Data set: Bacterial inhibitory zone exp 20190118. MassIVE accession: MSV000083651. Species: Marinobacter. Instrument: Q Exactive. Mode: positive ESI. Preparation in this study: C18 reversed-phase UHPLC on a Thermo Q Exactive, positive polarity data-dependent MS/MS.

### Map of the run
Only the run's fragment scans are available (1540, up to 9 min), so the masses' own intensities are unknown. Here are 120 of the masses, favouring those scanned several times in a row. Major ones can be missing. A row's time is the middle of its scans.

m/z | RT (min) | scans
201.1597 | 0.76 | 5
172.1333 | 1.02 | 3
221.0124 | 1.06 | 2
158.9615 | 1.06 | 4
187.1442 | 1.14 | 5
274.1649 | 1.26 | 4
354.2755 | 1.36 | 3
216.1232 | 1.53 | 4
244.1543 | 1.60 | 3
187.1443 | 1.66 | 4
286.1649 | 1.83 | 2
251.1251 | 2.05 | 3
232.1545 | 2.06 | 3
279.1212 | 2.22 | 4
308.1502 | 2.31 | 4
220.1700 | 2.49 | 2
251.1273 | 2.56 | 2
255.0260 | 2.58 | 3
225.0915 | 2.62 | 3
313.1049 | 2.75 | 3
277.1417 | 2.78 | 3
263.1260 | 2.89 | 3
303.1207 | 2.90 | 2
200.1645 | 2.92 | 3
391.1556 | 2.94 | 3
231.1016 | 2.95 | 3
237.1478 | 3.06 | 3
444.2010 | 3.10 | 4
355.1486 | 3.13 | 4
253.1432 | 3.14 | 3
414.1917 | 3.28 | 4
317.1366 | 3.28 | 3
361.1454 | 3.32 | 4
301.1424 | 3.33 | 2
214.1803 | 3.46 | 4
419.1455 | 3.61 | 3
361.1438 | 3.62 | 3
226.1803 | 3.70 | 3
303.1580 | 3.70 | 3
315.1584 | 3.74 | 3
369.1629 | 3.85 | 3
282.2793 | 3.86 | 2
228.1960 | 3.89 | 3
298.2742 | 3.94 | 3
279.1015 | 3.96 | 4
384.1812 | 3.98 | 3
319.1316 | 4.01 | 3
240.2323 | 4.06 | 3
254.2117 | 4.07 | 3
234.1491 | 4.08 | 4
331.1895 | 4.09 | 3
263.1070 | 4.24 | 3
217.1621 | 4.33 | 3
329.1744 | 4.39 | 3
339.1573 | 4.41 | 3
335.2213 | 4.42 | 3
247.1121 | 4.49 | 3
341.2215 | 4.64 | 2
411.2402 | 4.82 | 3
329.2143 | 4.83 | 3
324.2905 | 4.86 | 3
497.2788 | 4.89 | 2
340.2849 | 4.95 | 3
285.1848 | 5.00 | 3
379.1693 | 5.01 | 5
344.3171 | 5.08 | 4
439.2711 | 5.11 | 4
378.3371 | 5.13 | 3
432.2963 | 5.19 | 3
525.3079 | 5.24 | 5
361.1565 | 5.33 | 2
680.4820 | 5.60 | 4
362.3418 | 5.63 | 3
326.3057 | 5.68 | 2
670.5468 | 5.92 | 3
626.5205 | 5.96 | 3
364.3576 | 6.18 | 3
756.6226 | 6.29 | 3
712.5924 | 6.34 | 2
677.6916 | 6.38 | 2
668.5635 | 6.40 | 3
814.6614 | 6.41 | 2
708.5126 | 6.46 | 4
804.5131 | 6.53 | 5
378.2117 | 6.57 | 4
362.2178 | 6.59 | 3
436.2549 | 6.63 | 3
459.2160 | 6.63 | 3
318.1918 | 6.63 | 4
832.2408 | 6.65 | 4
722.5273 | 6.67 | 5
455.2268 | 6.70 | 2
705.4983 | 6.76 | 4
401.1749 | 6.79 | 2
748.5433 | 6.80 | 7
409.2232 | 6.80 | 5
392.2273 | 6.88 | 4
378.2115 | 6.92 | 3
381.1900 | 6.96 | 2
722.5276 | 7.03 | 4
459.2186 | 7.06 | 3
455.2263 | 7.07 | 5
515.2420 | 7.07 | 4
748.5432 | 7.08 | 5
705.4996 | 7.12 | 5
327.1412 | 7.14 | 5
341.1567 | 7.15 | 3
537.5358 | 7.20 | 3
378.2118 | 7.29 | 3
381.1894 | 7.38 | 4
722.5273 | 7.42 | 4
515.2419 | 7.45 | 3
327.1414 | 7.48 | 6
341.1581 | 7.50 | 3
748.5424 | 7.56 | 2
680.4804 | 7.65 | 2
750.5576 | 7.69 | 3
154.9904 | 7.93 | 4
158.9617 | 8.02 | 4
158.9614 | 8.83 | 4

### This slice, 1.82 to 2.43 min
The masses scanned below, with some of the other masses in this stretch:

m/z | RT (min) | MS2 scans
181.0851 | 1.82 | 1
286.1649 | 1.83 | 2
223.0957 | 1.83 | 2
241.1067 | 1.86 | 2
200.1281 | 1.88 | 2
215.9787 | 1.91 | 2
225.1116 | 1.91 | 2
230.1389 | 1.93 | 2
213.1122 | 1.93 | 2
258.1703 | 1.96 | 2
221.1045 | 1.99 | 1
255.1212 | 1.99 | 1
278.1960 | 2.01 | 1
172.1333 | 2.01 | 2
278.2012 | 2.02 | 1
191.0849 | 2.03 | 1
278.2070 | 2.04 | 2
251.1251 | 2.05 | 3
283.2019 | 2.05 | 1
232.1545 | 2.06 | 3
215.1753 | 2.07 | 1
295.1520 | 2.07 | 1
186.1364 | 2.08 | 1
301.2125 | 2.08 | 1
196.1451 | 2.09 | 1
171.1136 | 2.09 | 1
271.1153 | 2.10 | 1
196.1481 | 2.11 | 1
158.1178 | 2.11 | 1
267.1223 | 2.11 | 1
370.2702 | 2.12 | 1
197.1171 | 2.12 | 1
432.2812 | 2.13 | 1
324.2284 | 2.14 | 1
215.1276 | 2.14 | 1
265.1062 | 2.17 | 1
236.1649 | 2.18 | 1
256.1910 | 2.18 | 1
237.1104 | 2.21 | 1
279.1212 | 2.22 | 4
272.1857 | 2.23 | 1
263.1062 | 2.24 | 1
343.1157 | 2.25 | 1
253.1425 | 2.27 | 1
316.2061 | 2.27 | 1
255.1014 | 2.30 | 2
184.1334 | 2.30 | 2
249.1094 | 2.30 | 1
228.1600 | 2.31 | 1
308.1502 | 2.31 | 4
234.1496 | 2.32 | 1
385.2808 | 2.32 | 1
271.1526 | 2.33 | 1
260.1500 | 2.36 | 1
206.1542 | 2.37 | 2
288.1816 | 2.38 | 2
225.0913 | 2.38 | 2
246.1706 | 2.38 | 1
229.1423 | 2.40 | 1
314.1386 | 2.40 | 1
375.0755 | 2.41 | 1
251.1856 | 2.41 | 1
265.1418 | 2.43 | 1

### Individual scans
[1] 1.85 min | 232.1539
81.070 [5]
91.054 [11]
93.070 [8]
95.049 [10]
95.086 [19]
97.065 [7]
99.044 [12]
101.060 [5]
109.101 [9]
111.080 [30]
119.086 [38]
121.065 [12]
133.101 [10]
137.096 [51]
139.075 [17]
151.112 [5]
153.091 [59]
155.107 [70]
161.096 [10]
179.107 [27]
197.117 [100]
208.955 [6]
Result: Best ion formula, uncertain: C11H22NO4+. (p = 0.64).
Peaks: 197.117 C11H17O3+ loss of H2O + NH3; 179.107 C11H15O2+ loss of 2 H2O + NH3; 161.096 C11H13O+; 155.107 C9H15O2+ loss of C2H7NO2; 153.091 C9H13O2+; 151.112 C10H15O+; 139.075 C8H11O2+; 137.096 C9H13O+; 133.101 C10H13+; 121.065 C8H9O+; 119.086 C9H11+; 111.080 C7H11O+; 109.101 C8H13+; 101.060 C5H9O2+; 99.044 C5H7O2+; 97.065 C6H9O+; 95.086 C7H11+; 95.049 C6H7O+; 93.070 C7H9+; 91.054 C7H7+; 81.070 C6H9+

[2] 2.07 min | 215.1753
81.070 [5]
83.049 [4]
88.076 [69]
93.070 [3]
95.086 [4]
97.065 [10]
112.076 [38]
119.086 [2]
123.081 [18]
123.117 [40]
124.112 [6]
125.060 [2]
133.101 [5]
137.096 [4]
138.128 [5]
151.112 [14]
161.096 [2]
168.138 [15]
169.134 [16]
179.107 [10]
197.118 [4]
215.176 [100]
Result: Ion C11H23N2O2+, likely [M+H]+ of C11H22N2O2; structure open. (p = 0.88).
Peaks: 215.176 C11H23N2O2+ precursor; 169.134 C9H17N2O+ loss of C2H6O; 168.138 C10H18NO+ loss of CH5NO; 151.112 C10H15O+; 138.128 C9H16N+ loss of C2H7NO2; 137.096 C9H13O+; 133.101 C10H13+; 124.112 C8H14N+ loss of C3H9NO2; 123.117 C9H15+ loss of C2H8N2O2; 123.081 C8H11O+; 112.076 C6H10NO+; 97.065 C6H9O+; 95.086 C7H11+; 88.076 C4H10NO+; 83.049 C5H7O+; 81.070 C6H9+

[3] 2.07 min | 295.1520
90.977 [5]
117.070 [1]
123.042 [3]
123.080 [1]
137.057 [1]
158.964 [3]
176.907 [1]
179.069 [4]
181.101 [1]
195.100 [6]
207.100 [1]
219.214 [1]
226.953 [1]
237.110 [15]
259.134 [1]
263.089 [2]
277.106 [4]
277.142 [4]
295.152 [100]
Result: Ion C14H24NaO5+, likely [M+Na]+ of C14H24O5; structure open. A better scan would help confirm this. (p = 0.72).
Chance of each structure for C14H24O5 [M+Na]+: CC(CC1COC(C)(C)O1)C1OC(C)(C)OC1C=O 0.08; CC=CC1OC(C)(C)OC1C(O)C1COC(C)(C)O1 0.04; not listed 0.88
Peaks: 295.152 C14H24NaO5+ precursor; 277.142 C14H22NaO4+ loss of H2O; 179.069 C8H12NaO3+; 137.057 C6H10NaO2+; 123.080 C8H11O+; 123.042 C5H8NaO2+; 117.070 C9H9+

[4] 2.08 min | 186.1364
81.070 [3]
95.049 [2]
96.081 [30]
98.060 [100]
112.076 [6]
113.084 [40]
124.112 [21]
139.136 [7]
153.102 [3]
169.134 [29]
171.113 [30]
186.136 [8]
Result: Small ions: 124.112 C8H14N+. No formula scored well. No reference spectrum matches.

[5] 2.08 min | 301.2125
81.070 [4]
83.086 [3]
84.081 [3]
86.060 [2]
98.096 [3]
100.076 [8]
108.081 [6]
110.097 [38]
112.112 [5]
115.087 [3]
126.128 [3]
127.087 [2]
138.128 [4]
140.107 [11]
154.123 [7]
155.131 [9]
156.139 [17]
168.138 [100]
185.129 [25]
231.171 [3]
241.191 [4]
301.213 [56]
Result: Ion C15H29N2O4+, likely [M+H]+ of C15H28N2O4; structure open. (p = 0.72).
Peaks: 301.213 C15H29N2O4+ precursor; 185.129 C9H17N2O2+; 168.138 C10H18NO+; 156.139 C9H18NO+; 154.123 C9H16NO+; 140.107 C8H14NO+; 112.112 C7H14N+; 110.097 C7H12N+; 108.081 C7H10N+; 100.076 C5H10NO+; 81.070 C6H9+

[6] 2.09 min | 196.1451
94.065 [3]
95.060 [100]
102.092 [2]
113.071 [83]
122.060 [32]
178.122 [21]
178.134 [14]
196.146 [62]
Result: Ion C10H18N3O+, likely [M+H]+ of C10H17N3O; structure open. (p = 0.96).
Peaks: 196.146 C10H18N3O+ precursor; 178.134 C10H16N3+ loss of H2O; 122.060 C7H8NO+ loss of C3H10N2; 113.071 C5H9N2O+ loss of C5H9N; 95.060 C5H7N2+

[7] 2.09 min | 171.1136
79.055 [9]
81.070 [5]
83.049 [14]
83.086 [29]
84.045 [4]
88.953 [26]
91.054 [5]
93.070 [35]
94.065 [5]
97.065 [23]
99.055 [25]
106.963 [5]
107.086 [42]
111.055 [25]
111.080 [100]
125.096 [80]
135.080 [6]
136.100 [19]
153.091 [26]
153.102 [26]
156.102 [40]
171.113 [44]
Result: Ion C8H15N2O2+, likely [M+H]+ of C8H14N2O2; structure open. (p = 0.75).
Peaks: 171.113 C8H15N2O2+ precursor; 153.102 C8H13N2O+ loss of H2O; 111.080 C7H11O+ loss of CH4N2O; 111.055 C5H7N2O+ loss of C3H8O; 99.055 C4H7N2O+ loss of C4H8O; 97.065 C6H9O+ loss of C2H6N2O; 94.065 C6H8N+ loss of C2H7NO2; 93.070 C7H9+ loss of CH6N2O2; 91.054 C7H7+; 84.045 C4H6NO+ loss of C4H9NO; 83.086 C6H11+ loss of C2H4N2O2; 83.049 C5H7O+ loss of C3H8N2O; 81.070 C6H9+ loss of C2H6N2O2; 79.055 C6H7+ loss of C2H8N2O2

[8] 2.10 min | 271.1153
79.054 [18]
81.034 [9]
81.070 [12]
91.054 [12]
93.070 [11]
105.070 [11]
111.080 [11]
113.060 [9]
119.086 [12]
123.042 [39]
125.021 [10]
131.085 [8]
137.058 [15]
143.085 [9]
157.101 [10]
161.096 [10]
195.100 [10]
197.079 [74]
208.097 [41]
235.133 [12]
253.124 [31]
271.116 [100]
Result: Best ion formula, uncertain: C11H20NaO6+. The call may need more than this one scan. (p = 0.69).
Peaks: 271.116 C11H20NaO6+ precursor; 197.079 C8H14NaO4+ loss of C3H6O2; 143.085 C11H11+; 137.058 C6H10NaO2+; 125.021 C4H6NaO3+; 123.042 C5H8NaO2+; 119.086 C9H11+; 113.060 C6H9O2+; 111.080 C7H11O+; 105.070 C8H9+; 93.070 C7H9+; 91.054 C7H7+; 81.070 C6H9+; 81.034 C5H5O+; 79.054 C6H7+

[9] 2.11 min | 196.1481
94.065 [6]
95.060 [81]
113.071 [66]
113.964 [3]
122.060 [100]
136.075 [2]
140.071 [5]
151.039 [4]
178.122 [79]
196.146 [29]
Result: No formula scored well. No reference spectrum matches.

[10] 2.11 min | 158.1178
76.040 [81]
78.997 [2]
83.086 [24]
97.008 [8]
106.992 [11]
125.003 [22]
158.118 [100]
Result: Ion C8H16NO2+, likely [M+H]+ of C8H15NO2; structure open. (p = 0.94).
Chance of each structure for C8H15NO2 [M+H]+: N-cyclohexylglycine, O=C(O)CNC1CCCCC1 0.38; not listed 0.62
Peaks: 158.118 C8H16NO2+ precursor; 83.086 C6H11+ loss of C2H5NO2; 76.040 C2H6NO2+ loss of C6H10

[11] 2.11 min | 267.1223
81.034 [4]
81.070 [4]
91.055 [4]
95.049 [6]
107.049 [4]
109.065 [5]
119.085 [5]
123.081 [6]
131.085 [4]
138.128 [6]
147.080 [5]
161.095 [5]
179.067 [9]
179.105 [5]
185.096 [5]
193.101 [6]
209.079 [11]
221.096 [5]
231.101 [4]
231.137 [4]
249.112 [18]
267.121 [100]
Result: Composition C14H19O5+; not identified further. (p = 0.96).
Peaks: 267.121 C14H19O5+ precursor; 249.112 C14H17O4+ loss of H2O; 231.101 C14H15O3+ loss of 2 H2O; 185.096 C13H13O+; 161.095 C11H13O+; 147.080 C10H11O+; 131.085 C10H11+; 123.081 C8H11O+; 119.085 C9H11+; 109.065 C7H9O+; 107.049 C7H7O+; 95.049 C6H7O+; 91.055 C7H7+; 81.070 C6H9+; 81.034 C5H5O+

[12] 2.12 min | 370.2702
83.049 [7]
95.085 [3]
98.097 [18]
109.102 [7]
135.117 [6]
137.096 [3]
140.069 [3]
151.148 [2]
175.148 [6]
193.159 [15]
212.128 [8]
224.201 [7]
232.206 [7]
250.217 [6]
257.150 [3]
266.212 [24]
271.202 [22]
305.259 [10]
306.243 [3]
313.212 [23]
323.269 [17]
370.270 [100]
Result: Ion C19H36N3O4+, likely [M+H]+ of C19H35N3O4; structure open. (p = 0.90).
Peaks: 370.270 C19H36N3O4+ precursor; 313.212 C16H29N2O4+ loss of C3H7N; 271.202 C14H27N2O3+ loss of C5H9NO; 266.212 C16H28NO2+; 257.150 C12H21N2O4+; 250.217 C16H28NO+; 232.206 C16H26N+; 224.201 C14H26NO+; 212.128 C11H18NO3+; 193.159 C13H21O+; 175.148 C13H19+; 151.148 C11H19+; 137.096 C9H13O+; 135.117 C10H15+; 109.102 C8H13+; 98.097 C6H12N+; 95.085 C7H11+; 83.049 C5H7O+

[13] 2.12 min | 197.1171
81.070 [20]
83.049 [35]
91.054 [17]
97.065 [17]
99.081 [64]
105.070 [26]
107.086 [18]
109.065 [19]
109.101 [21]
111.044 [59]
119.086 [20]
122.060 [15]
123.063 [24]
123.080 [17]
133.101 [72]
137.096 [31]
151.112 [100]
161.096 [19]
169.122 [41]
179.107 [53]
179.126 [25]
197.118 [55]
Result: Composition C11H17O3+; not identified further. (p = 1.00).
Peaks: 197.118 C11H17O3+ precursor; 179.107 C11H15O2+ loss of H2O; 169.122 C10H17O2+ loss of CO; 161.096 C11H13O+ loss of 2 H2O; 151.112 C10H15O+ loss of CH2O2; 137.096 C9H13O+ loss of C2H4O2; 133.101 C10H13+ loss of CH2O2 + H2O; 123.080 C8H11O+ loss of C3H6O2; 119.086 C9H11+ loss of C2H6O3; 111.044 C6H7O2+ loss of C5H10O; 109.101 C8H13+ loss of C3H4O3; 109.065 C7H9O+ loss of C4H8O2; 107.086 C8H11+ loss of C3H6O3; 105.070 C8H9+ loss of C3H8O3; 99.081 C6H11O+ loss of C5H6O2; 97.065 C6H9O+; 91.054 C7H7+; 83.049 C5H7O+; 81.070 C6H9+

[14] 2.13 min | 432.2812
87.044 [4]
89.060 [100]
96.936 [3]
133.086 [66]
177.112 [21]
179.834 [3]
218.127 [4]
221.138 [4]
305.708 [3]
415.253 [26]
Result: [M+NH4]+ of C18H38O10, probably Nonaethylene glycol, OCCOCCOCCOCCOCCOCCOCCOCCOCCO. (p = 0.88). Likely class: Organooxygen compounds.
Chance of each structure for C18H38O10 [M+NH4]+: Nonaethylene glycol, OCCOCCOCCOCCOCCOCCOCCOCCOCCO 0.88; not listed 0.12
Peaks: 415.253 C18H39O10+ loss of NH3; 177.112 C8H17O4+ (*CCOCCOCCOCCO); 133.086 C6H13O3+ (*CCOCCOCCO); 89.060 C4H9O2+ (*CCOCCO)

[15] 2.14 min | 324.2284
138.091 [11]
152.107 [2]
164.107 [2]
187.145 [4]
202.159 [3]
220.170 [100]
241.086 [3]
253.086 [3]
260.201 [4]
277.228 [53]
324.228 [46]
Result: Best ion formula, uncertain: C17H30N3O3+. (p = 0.81).
Peaks: 324.228 C17H30N3O3+ precursor; 220.170 C14H22NO+; 138.091 C8H12NO+

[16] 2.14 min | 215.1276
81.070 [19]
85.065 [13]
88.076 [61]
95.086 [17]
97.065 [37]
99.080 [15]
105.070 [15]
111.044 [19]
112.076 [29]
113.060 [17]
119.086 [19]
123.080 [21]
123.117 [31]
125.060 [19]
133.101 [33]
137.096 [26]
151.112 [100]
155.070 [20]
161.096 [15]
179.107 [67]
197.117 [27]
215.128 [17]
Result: Tentatively the lipid FA 11:2;O2 (C11H18O4, [M+H]+). (p = 0.55).
Peaks: 215.128 C11H19O4+ precursor; 197.117 C11H17O3+ loss of H2O; 179.107 C11H15O2+ loss of 2 H2O; 161.096 C11H13O+ loss of 3 H2O; 155.070 C8H11O3+ loss of C3H8O; 151.112 C10H15O+ loss of CH2O2 + H2O; 137.096 C9H13O+ loss of C2H6O3; 133.101 C10H13+; 125.060 C7H9O2+ loss of C4H10O2; 123.117 C9H15+ loss of C2H4O4; 123.080 C8H11O+ loss of C3H8O3; 119.086 C9H11+; 113.060 C6H9O2+; 111.044 C6H7O2+; 105.070 C8H9+; 99.080 C6H11O+; 97.065 C6H9O+; 95.086 C7H11+; 85.065 C5H9O+; 81.070 C6H9+

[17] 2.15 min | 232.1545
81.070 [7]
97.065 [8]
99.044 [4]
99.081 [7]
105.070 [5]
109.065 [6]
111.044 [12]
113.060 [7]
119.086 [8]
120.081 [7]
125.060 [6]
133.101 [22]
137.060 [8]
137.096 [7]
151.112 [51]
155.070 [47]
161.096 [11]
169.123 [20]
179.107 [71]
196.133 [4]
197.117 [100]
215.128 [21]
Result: Comes out with scan 16, and together they fit one molecule, C11H18O4, as [M+H]+ there and [M+NH4]+ here. So this ion is probably C11H22NO4+.
Peaks: 215.128 C11H19O4+ loss of NH3; 197.117 C11H17O3+ loss of H2O + NH3; 196.133 C11H18NO2+ loss of 2 H2O; 179.107 C11H15O2+ loss of 2 H2O + NH3; 169.123 C10H17O2+ loss of CH5NO2; 161.096 C11H13O+; 155.070 C8H11O3+; 151.112 C10H15O+; 137.096 C9H13O+; 137.060 C8H9O2+; 133.101 C10H13+; 125.060 C7H9O2+; 119.086 C9H11+; 113.060 C6H9O2+; 111.044 C6H7O2+; 109.065 C7H9O+; 105.070 C8H9+; 99.081 C6H11O+; 99.044 C5H7O2+; 97.065 C6H9O+; 81.070 C6H9+

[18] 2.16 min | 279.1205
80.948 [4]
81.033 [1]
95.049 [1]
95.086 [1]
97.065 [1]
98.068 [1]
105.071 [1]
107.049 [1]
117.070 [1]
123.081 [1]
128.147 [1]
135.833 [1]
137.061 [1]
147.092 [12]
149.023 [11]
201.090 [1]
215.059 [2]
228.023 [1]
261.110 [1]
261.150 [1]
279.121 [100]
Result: Precursor loses H2O to 261.110. Small ions: 105.071 C8H9+, 95.086 C7H11+. No formula scored well. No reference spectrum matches.

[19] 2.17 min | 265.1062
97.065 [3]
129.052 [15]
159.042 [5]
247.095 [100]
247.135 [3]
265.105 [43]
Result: Best ion formula, uncertain: C12H18NaO5+. Another ion of the same compound would help confirm this. (p = 0.57).
Peaks: 265.105 C12H18NaO5+ precursor; 247.095 C12H16NaO4+ loss of H2O; 159.042 C8H8NaO2+; 129.052 C4H10NaO3+

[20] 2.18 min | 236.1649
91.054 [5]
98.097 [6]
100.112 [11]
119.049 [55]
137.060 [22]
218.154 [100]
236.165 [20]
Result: Ion C14H22NO2+, likely [M+H]+ of C14H21NO2; structure open. (p = 0.97).
Peaks: 236.165 C14H22NO2+ precursor; 218.154 C14H20NO+ loss of H2O; 137.060 C8H9O2+ loss of C6H13N; 119.049 C8H7O+; 100.112 C6H14N+; 98.097 C6H12N+; 91.054 C7H7+

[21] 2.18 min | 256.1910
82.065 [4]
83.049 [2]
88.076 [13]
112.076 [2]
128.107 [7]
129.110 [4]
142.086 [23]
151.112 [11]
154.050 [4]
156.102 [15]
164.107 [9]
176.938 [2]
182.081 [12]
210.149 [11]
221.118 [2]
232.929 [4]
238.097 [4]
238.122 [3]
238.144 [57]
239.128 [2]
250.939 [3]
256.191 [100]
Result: Precursor loses C2H6O to 210.149. Small ions: 88.076 C4H10NO+, 82.065 C5H8N+. No formula scored well. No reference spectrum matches.

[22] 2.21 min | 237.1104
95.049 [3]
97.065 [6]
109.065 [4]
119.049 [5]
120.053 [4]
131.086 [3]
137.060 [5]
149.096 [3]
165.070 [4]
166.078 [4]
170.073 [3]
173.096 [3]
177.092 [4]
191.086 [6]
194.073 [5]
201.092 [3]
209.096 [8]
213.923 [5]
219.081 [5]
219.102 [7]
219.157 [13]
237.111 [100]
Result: Elutes with scan 16, and the two masses fit one molecule, C11H18O4, as [M+H]+ there and [M+Na]+ here. Without that clue: Best ion formula, uncertain: C13H17O4+. A better scan would help confirm this. (p = 0.79).
Peaks: 237.111 C13H17O4+ precursor; 219.102 C13H15O3+ loss of H2O; 201.092 C13H13O2+ loss of 2 H2O; 177.092 C11H13O2+ loss of C2H4O2; 173.096 C12H13O+ loss of CH2O2 + H2O; 165.070 C13H9+; 149.096 C10H13O+ loss of C3H4O3; 137.060 C8H9O2+; 131.086 C10H11+; 119.049 C8H7O+; 109.065 C7H9O+; 97.065 C6H9O+; 95.049 C6H7O+

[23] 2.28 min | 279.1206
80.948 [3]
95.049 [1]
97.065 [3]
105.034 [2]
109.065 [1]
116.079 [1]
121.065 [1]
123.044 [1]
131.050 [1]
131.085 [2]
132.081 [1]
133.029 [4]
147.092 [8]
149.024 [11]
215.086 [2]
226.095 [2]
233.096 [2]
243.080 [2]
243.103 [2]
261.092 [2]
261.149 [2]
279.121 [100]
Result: Best ion formula, uncertain: C15H19O5+. A better scan would help confirm this. (p = 0.87).
Peaks: 279.121 C15H19O5+ precursor; 243.103 C15H15O3+ loss of 2 H2O; 149.024 C8H5O3+; 133.029 C8H5O2+; 131.085 C10H11+; 131.050 C9H7O+; 123.044 C7H7O2+; 121.065 C8H9O+; 109.065 C7H9O+; 105.034 C7H5O+; 97.065 C6H9O+; 95.049 C6H7O+

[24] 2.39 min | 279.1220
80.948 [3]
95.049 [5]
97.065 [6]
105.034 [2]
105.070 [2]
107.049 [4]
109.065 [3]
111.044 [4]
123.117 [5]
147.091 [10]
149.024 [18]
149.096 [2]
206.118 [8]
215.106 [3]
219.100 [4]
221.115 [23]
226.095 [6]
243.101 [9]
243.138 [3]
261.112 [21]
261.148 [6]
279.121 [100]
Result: Composition C15H19O5+; not identified further. (p = 0.96).
Peaks: 279.121 C15H19O5+ precursor; 261.112 C15H17O4+ loss of H2O; 243.101 C15H15O3+ loss of 2 H2O; 219.100 C13H15O3+ loss of C2H4O2; 215.106 C14H15O2+ loss of CH2O2 + H2O; 149.024 C8H5O3+; 123.117 C9H15+; 111.044 C6H7O2+; 109.065 C7H9O+; 107.049 C7H7O+; 105.070 C8H9+; 105.034 C7H5O+; 97.065 C6H9O+; 95.049 C6H7O+

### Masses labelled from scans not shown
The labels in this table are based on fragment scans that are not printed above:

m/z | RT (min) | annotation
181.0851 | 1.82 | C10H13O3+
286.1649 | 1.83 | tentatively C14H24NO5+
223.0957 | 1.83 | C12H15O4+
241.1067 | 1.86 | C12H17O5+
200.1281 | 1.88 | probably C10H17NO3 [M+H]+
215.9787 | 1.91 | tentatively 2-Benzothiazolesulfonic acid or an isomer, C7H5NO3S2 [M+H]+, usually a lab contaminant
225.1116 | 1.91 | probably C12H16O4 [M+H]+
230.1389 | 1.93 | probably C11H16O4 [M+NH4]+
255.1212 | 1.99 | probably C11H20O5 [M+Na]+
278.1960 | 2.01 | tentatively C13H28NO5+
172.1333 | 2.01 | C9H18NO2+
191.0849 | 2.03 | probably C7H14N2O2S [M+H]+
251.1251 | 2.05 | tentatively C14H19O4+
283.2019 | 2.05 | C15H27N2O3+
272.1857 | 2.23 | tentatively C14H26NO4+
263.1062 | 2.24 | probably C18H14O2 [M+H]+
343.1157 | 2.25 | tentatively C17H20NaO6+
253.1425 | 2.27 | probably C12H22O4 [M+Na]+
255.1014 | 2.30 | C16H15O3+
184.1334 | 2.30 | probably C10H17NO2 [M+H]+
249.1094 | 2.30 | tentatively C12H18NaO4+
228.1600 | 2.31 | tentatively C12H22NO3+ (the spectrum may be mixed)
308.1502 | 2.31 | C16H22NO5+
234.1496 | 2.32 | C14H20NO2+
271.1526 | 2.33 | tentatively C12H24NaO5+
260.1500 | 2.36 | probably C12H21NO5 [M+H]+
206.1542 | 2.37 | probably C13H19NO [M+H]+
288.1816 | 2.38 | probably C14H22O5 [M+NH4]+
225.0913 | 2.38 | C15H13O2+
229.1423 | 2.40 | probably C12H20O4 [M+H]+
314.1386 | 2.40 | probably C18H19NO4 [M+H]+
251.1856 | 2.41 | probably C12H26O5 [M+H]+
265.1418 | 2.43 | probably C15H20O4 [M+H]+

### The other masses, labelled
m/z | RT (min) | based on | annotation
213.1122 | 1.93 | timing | probably [M+H]+ of the molecule that gives 230.1389 (C11H16O4)
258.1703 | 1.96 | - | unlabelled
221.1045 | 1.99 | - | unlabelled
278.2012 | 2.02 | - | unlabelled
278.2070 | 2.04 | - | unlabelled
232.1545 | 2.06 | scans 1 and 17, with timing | probably [M+NH4]+ of the molecule that gives 215.1276 (tentatively FA 11:2;O2)
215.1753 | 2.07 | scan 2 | probably C11H22N2O2 [M+H]+
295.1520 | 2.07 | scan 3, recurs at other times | probably C14H24O5 [M+Na]+ (perhaps background, or a peak's tail)
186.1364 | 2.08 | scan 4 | unlabelled
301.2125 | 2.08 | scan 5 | probably C15H28N2O4 [M+H]+
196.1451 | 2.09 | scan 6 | probably C10H17N3O [M+H]+
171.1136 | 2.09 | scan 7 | probably C8H14N2O2 [M+H]+
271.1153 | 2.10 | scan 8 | tentatively C11H20NaO6+
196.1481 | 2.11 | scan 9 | unlabelled
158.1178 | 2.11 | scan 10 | probably C8H15NO2 [M+H]+
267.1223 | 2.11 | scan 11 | C14H19O5+
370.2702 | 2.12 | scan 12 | probably C19H35N3O4 [M+H]+
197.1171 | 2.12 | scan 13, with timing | probably [M+H-H2O]+ of the molecule that gives 215.1276 (tentatively FA 11:2;O2)
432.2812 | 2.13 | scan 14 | likely Nonaethylene glycol, C18H38O10 [M+NH4]+, usually a lab contaminant
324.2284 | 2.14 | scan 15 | tentatively C17H30N3O3+
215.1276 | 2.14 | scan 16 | tentatively FA 11:2;O2, C11H18O4 [M+H]+
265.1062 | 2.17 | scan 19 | tentatively C12H18NaO5+
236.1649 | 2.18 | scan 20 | probably C14H21NO2 [M+H]+
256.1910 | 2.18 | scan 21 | unlabelled
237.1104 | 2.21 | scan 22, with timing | tentatively C13H17O4+, though it may just be [M+Na]+ of the molecule that gives 215.1276 (tentatively FA 11:2;O2)
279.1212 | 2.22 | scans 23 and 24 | tentatively C15H19O5+
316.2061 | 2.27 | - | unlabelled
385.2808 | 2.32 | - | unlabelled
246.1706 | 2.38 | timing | probably [M+NH4]+ of the molecule that gives 229.1423 (C12H20O4)
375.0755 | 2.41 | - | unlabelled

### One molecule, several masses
- At 1.93 min, 2 masses probably come from one molecule, C11H16O4: 230.1389 [M+NH4]+ and 213.1122 [M+H]+.
- At 2.14 min, 3 masses probably come from one molecule, tentatively FA 11:2;O2 (C11H18O4): 215.1276 [M+H]+, 232.1545 [M+NH4]+ and 197.1171 [M+H-H2O]+.
- At 2.40 min, 2 masses probably come from one molecule, C12H20O4: 229.1423 [M+H]+ and 246.1706 [M+NH4]+.